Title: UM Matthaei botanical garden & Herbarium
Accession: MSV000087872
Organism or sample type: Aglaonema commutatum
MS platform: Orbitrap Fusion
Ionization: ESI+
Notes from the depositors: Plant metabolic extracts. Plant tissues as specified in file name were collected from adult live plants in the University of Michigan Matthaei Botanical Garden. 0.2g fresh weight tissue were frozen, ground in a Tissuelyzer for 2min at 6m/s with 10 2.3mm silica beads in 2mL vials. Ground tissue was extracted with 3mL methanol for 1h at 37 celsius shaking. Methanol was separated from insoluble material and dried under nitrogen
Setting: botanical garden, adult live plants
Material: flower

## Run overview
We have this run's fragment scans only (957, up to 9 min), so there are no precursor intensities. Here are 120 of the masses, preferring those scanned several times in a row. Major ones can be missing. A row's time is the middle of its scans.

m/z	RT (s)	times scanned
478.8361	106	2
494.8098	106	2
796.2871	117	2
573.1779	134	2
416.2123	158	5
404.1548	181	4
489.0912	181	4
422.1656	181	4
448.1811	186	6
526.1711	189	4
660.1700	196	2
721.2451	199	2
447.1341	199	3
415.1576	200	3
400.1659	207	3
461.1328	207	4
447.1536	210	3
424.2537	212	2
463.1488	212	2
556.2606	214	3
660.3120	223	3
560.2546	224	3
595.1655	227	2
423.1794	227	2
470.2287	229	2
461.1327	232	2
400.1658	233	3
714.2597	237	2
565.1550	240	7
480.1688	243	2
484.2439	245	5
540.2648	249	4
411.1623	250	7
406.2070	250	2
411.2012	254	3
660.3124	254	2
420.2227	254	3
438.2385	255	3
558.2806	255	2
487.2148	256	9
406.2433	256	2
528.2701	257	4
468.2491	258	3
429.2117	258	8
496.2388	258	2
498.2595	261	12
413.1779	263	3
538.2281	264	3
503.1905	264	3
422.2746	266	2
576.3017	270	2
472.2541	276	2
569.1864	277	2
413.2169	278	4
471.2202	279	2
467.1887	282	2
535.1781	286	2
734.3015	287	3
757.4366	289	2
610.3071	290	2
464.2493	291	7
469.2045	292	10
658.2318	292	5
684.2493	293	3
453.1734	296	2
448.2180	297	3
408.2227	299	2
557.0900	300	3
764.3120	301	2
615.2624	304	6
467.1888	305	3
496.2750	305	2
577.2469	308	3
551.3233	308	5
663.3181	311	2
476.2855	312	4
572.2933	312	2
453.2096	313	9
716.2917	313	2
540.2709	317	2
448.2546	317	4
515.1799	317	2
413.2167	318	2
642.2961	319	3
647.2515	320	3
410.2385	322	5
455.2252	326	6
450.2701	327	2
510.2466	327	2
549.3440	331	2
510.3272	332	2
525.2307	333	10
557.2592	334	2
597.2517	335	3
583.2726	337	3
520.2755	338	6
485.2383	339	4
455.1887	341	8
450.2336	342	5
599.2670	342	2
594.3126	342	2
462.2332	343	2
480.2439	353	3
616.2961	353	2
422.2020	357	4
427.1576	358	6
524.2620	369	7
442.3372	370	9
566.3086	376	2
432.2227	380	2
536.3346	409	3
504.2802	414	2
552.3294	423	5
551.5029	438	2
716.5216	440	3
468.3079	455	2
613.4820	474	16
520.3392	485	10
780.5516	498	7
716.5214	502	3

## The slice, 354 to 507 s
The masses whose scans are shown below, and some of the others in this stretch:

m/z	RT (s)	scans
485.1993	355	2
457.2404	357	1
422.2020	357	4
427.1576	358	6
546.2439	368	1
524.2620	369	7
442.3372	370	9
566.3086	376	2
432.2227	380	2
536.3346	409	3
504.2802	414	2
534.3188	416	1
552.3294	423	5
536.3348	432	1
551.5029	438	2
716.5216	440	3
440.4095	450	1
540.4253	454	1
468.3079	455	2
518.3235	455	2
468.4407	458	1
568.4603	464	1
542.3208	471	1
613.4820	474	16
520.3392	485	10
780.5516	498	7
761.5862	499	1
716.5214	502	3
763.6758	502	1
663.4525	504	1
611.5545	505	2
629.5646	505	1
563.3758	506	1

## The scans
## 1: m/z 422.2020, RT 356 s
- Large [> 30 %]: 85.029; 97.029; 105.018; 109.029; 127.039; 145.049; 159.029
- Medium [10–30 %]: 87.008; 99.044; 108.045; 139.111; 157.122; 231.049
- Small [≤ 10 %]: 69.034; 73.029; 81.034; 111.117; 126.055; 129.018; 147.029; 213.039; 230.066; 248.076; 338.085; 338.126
Likely formula C18H28O10 ([M+NH4]+, ion C18H32NO10+).
Assigned peaks: m/z 69.034 C4H5O+; m/z 73.029 C3H5O2+; m/z 81.034 C5H5O+; m/z 85.029 C4H5O2+; m/z 87.008 C3H3O3+; m/z 97.029 C5H5O2+; m/z 99.044 C5H7O2+; m/z 105.018 C3H5O4+; m/z 109.029 C6H5O2+; m/z 111.117 C8H15+; m/z 127.039 C6H7O3+; m/z 129.018 C5H5O4+; m/z 139.111 C9H15O+; m/z 145.049 C6H9O4+; m/z 147.029 C5H7O5+; m/z 157.122 C9H17O2+; m/z 159.029 C6H7O5+; m/z 213.039 C9H9O6+; m/z 230.066 C9H12NO6+; m/z 231.049 C9H11O7+; m/z 248.076 C9H14NO7+

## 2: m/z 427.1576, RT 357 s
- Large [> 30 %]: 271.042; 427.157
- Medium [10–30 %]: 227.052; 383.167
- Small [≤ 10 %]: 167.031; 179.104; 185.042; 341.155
Comes out with scan 1, and together they fit one molecule, C18H28O10, as [M+NH4]+ there and [M+Na]+ here. That would make the ion C18H28NaO10+.
Assigned peaks: m/z 167.031 C6H8NaO4+; m/z 179.104 C9H16NaO2+; m/z 185.042 C6H10NaO5+; m/z 227.052 C8H12NaO6+; m/z 271.042 C9H12NaO8+; m/z 383.167 C17H28NaO8+ (CO2 lost); m/z 427.157 C18H28NaO10+ (precursor)

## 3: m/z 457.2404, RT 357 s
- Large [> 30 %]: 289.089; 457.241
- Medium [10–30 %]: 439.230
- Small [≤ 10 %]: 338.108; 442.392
Tentative composition C21H38NaO9+.
Assigned peaks: m/z 289.089 C10H18NaO8+; m/z 439.230 C21H36NaO8+ (H2O lost); m/z 457.241 C21H38NaO9+ (precursor)

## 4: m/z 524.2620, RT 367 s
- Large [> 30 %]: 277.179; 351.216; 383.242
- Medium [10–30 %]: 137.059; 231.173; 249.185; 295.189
Tentative composition C23H43NO10P+. Another ion of the same compound would help confirm this.
Assigned peaks: m/z 137.059 C8H9O2+; m/z 249.185 C16H25O2+; m/z 277.179 C17H25O3+; m/z 295.189 C17H27O4+; m/z 351.216 C20H31O5+; m/z 383.242 C21H35O6+

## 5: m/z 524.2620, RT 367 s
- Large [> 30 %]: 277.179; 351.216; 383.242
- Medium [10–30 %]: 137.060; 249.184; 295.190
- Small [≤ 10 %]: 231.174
Tentative composition C23H43NO10P+. Another ion of the same compound would help confirm this.
Assigned peaks: m/z 137.060 C8H9O2+; m/z 231.174 C16H23O+; m/z 249.184 C16H25O2+; m/z 277.179 C17H25O3+; m/z 295.190 C17H27O4+; m/z 351.216 C20H31O5+; m/z 383.242 C21H35O6+

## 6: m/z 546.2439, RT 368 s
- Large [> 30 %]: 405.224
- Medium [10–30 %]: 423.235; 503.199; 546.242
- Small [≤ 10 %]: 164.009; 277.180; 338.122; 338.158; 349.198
Likely formula C23H42NO10P ([M+Na]+, ion C23H42NNaO10P+).
Possible structures for C23H42NO10P [M+Na]+ (probability): CCCCCC(O)C=CC1C(O)CC(O)C1CC=CCC(=O)OC(CO)COP(=O)(O)OCCN (in silico), p=20%; not listed, p=80%
Assigned peaks: m/z 164.009 C2H8NNaO4P+; m/z 277.180 C17H25O3+; m/z 338.158 C15H25NNaO6+; m/z 349.198 C18H30NaO5+; m/z 405.224 C21H34NaO6+; m/z 423.235 C21H36NaO7+; m/z 546.242 C23H42NNaO10P+ (precursor)

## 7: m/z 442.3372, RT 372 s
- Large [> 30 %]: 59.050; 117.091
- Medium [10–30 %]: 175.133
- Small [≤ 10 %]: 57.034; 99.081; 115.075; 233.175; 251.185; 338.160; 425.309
[M+NH4]+ of C21H44O8, probably PPG (7), CC(O)COC(C)COC(C)COC(C)COC(C)COC(C)COC(C)CO. Likely class: Organooxygen compounds.
Possible structures for C21H44O8 [M+NH4]+ (probability): PPG (7), CC(O)COC(C)COC(C)COC(C)COC(C)COC(C)COC(C)CO, p=86%; CC(O)COCC(C)OCC(C)OCC(C)OCC(C)OCC(C)OCC(C)O, p=3%; not listed, p=11%
Assigned peaks: m/z 57.034 C3H5O+; m/z 59.050 C3H7O+; m/z 99.081 C6H11O+; m/z 115.075 C6H11O2+; m/z 117.091 C6H13O2+; m/z 175.133 C9H19O3+; m/z 233.175 C12H25O4+; m/z 251.185 C12H27O5+

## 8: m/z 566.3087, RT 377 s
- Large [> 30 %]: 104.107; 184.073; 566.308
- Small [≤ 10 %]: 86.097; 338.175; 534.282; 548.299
Tentative composition C26H49NO10P+.
Assigned peaks: m/z 86.097 C5H12N+; m/z 104.107 C5H14NO+; m/z 184.073 C5H15NO4P+; m/z 534.282 C25H45NO9P+ (CH4O lost); m/z 548.299 C26H47NO9P+ (H2O lost); m/z 566.308 C26H49NO10P+ (precursor)

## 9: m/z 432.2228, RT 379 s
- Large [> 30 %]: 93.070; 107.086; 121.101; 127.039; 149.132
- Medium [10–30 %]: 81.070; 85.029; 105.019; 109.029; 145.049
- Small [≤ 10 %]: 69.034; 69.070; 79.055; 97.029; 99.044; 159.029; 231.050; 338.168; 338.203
Likely formula C20H30O9 ([M+NH4]+, ion C20H34NO9+).
Assigned peaks: m/z 69.034 C4H5O+; m/z 69.070 C5H9+; m/z 79.055 C6H7+; m/z 81.070 C6H9+; m/z 85.029 C4H5O2+; m/z 93.070 C7H9+; m/z 97.029 C5H5O2+; m/z 99.044 C5H7O2+; m/z 105.019 C3H5O4+; m/z 107.086 C8H11+; m/z 109.029 C6H5O2+; m/z 121.101 C9H13+; m/z 127.039 C6H7O3+; m/z 145.049 C6H9O4+; m/z 149.132 C11H17+; m/z 159.029 C6H7O5+; m/z 231.050 C9H11O7+

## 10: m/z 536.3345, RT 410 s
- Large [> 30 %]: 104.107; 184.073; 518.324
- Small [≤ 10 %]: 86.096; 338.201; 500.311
A weak lead: LPC 18:2;O, C26H50NO8P, [M+H]+.
Assigned peaks: m/z 86.096 C5H12N+; m/z 104.107 C5H14NO+; m/z 184.073 C5H15NO4P+; m/z 518.324 C26H49NO7P+ (H2O lost)

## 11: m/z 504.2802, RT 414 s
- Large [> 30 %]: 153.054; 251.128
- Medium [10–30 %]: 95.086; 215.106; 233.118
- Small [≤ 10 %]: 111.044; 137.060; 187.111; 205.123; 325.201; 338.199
Likely formula C24H38O10 ([M+NH4]+, ion C24H42NO10+).
Assigned peaks: m/z 95.086 C7H11+; m/z 111.044 C6H7O2+; m/z 137.060 C8H9O2+; m/z 153.054 C8H9O3+; m/z 187.111 C13H15O+; m/z 205.123 C13H17O2+; m/z 215.106 C14H15O2+; m/z 233.118 C14H17O3+; m/z 251.128 C14H19O4+; m/z 325.201 C18H29O5+

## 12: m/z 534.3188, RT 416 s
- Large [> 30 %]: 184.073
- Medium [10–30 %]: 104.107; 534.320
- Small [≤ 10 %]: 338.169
Probably PC 18:2, C26H48NO8P, as [M+H]+.
Assigned peaks: m/z 104.107 C5H14NO+; m/z 184.073 C5H15NO4P+; m/z 534.320 C26H49NO8P+ (precursor)

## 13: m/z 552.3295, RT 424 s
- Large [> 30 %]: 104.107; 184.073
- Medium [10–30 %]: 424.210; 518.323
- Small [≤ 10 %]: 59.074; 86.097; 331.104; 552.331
A weak lead: LPC 18:2;O2, C26H50NO9P, [M+H]+.
Assigned peaks: m/z 86.097 C5H12N+; m/z 104.107 C5H14NO+; m/z 184.073 C5H15NO4P+; m/z 424.210 C18H35NO8P+; m/z 552.331 C26H51NO9P+ (precursor)

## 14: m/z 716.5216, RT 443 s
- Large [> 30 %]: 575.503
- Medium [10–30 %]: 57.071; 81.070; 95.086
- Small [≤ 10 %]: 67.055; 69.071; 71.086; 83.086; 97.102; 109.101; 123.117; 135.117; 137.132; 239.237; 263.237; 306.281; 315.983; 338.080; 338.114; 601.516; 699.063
[M+H]+ of PE 34:2, C39H74NO8P (rule-based lipid annotation).
Assigned peaks: m/z 57.071 C4H9+; m/z 67.055 C5H7+; m/z 69.071 C5H9+; m/z 71.086 C5H11+; m/z 81.070 C6H9+; m/z 83.086 C6H11+; m/z 95.086 C7H11+; m/z 97.102 C7H13+; m/z 109.101 C8H13+; m/z 123.117 C9H15+; m/z 135.117 C10H15+; m/z 137.132 C10H17+; m/z 239.237 C16H31O+; m/z 263.237 C18H31O+; m/z 338.114 C16H21NO5P+; m/z 575.503 C37H67O4+

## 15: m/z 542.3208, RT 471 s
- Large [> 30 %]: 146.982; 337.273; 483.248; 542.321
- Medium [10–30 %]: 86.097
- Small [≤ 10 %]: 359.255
Likely formula C26H50NO7P ([M+Na]+, ion C26H50NNaO7P+). Likely class: Glycerophospholipids.
Assigned peaks: m/z 86.097 C5H12N+; m/z 146.982 C2H5NaO4P+; m/z 337.273 C21H37O3+; m/z 359.255 C21H36NaO3+; m/z 483.248 C23H41NaO7P+ (C3H9N lost); m/z 542.321 C26H50NNaO7P+ (precursor)

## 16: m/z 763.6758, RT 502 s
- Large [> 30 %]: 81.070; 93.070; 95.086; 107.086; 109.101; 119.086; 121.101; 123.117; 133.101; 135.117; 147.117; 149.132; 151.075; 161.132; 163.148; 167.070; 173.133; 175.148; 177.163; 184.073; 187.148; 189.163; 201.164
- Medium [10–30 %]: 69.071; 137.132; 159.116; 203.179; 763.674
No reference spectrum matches. Formula: undetermined. By mass alone: 173.133 C13H17+, 163.148 C12H19+, 161.132 C12H17+, 159.116 C12H15+, 149.132 C11H17+, 147.117 C11H15+, 137.132 C10H17+, 135.117 C10H15+, 133.101 C10H13+, 123.117 C9H15+, 121.101 C9H13+, 119.086 C9H11+, 109.101 C8H13+, 107.086 C8H11+, 95.086 C7H11+, 93.070 C7H9+, 81.070 C6H9+, 69.071 C5H9+.

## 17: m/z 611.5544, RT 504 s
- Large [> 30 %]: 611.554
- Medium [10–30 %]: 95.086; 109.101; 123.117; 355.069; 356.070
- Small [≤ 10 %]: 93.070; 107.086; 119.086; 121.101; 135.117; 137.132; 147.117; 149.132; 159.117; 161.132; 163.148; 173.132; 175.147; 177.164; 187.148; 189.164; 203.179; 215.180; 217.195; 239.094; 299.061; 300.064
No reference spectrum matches. Formula: undetermined. By mass alone: 173.132 C13H17+, 163.148 C12H19+, 161.132 C12H17+, 159.117 C12H15+, 149.132 C11H17+, 147.117 C11H15+, 137.132 C10H17+, 135.117 C10H15+, 123.117 C9H15+, 121.101 C9H13+, 119.086 C9H11+, 109.101 C8H13+, 107.086 C8H11+, 95.086 C7H11+, 93.070 C7H9+.

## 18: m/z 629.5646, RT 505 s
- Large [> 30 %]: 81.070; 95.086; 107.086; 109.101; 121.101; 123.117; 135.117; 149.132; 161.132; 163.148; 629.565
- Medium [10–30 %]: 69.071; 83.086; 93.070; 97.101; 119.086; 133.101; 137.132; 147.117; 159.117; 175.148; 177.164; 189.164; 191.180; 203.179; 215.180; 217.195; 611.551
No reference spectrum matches. Ranked ion formulas (unconfirmed): C45H73O+ 0.90. Top candidate: [M+H]+ of C45H72O. Assuming C45H73O+: peaks explained: 217.195 C16H25+, 215.180 C16H23+, 203.179 C15H23+, 191.180 C14H23+, 189.164 C14H21+, 177.164 C13H21+, 175.148 C13H19+, 163.148 C12H19+, 161.132 C12H17+, 159.117 C12H15+, 149.132 C11H17+, 147.117 C11H15+, 137.132 C10H17+, 135.117 C10H15+, 133.101 C10H13+, 123.117 C9H15+, 121.101 C9H13+, 119.086 C9H11+, 109.101 C8H13+, 107.086 C8H11+, 97.101 C7H13+, 95.086 C7H11+, 93.070 C7H9+, 83.086 C6H11+, 81.070 C6H9+, 69.071 C5H9+.

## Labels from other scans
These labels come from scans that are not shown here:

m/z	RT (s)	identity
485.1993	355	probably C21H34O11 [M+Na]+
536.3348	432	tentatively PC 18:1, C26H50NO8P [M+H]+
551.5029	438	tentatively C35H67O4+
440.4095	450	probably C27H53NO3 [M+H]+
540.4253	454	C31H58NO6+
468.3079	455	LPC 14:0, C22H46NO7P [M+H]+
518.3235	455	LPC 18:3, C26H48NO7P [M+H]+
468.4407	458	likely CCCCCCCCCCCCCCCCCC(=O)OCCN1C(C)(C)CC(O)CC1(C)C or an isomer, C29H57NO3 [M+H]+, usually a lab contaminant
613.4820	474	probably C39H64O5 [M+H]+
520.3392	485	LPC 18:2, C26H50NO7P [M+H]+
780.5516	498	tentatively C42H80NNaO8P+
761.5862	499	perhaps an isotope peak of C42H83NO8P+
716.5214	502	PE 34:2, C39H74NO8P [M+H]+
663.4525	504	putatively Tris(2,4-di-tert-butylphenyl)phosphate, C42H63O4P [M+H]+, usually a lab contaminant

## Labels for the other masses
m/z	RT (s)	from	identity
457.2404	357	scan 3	tentatively C21H38NaO9+
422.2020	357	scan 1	probably C18H28O10 [M+NH4]+
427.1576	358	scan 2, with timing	probably [M+Na]+ of the molecule that gives 422.2020 (C18H28O10)
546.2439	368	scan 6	probably C23H42NO10P [M+Na]+
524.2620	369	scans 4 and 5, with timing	probably [M+H]+ of the molecule that gives 546.2439 (C23H42NO10P)
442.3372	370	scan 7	likely PPG (7), C21H44O8 [M+NH4]+, usually a lab contaminant
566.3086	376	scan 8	tentatively C26H49NO10P+
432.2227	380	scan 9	probably C20H30O9 [M+NH4]+
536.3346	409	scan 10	tentatively LPC 18:2;O, C26H50NO8P [M+H]+
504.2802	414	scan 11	probably C24H38O10 [M+NH4]+
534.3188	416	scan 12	likely PC 18:2, C26H48NO8P [M+H]+
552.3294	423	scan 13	tentatively LPC 18:2;O2, C26H50NO9P [M+H]+
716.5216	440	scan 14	PE 34:2, C39H74NO8P [M+H]+
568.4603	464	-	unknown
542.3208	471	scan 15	probably C26H50NO7P [M+Na]+
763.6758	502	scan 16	unknown
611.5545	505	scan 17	unknown
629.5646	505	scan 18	unknown
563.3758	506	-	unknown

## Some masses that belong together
- At 357 s, 2 masses probably come from one molecule, C18H28O10: 422.2020 [M+NH4]+ and 427.1576 [M+Na]+.
- At 368 s, 2 masses probably come from one molecule, C23H42NO10P: 546.2439 [M+Na]+ and 524.2620 [M+H]+.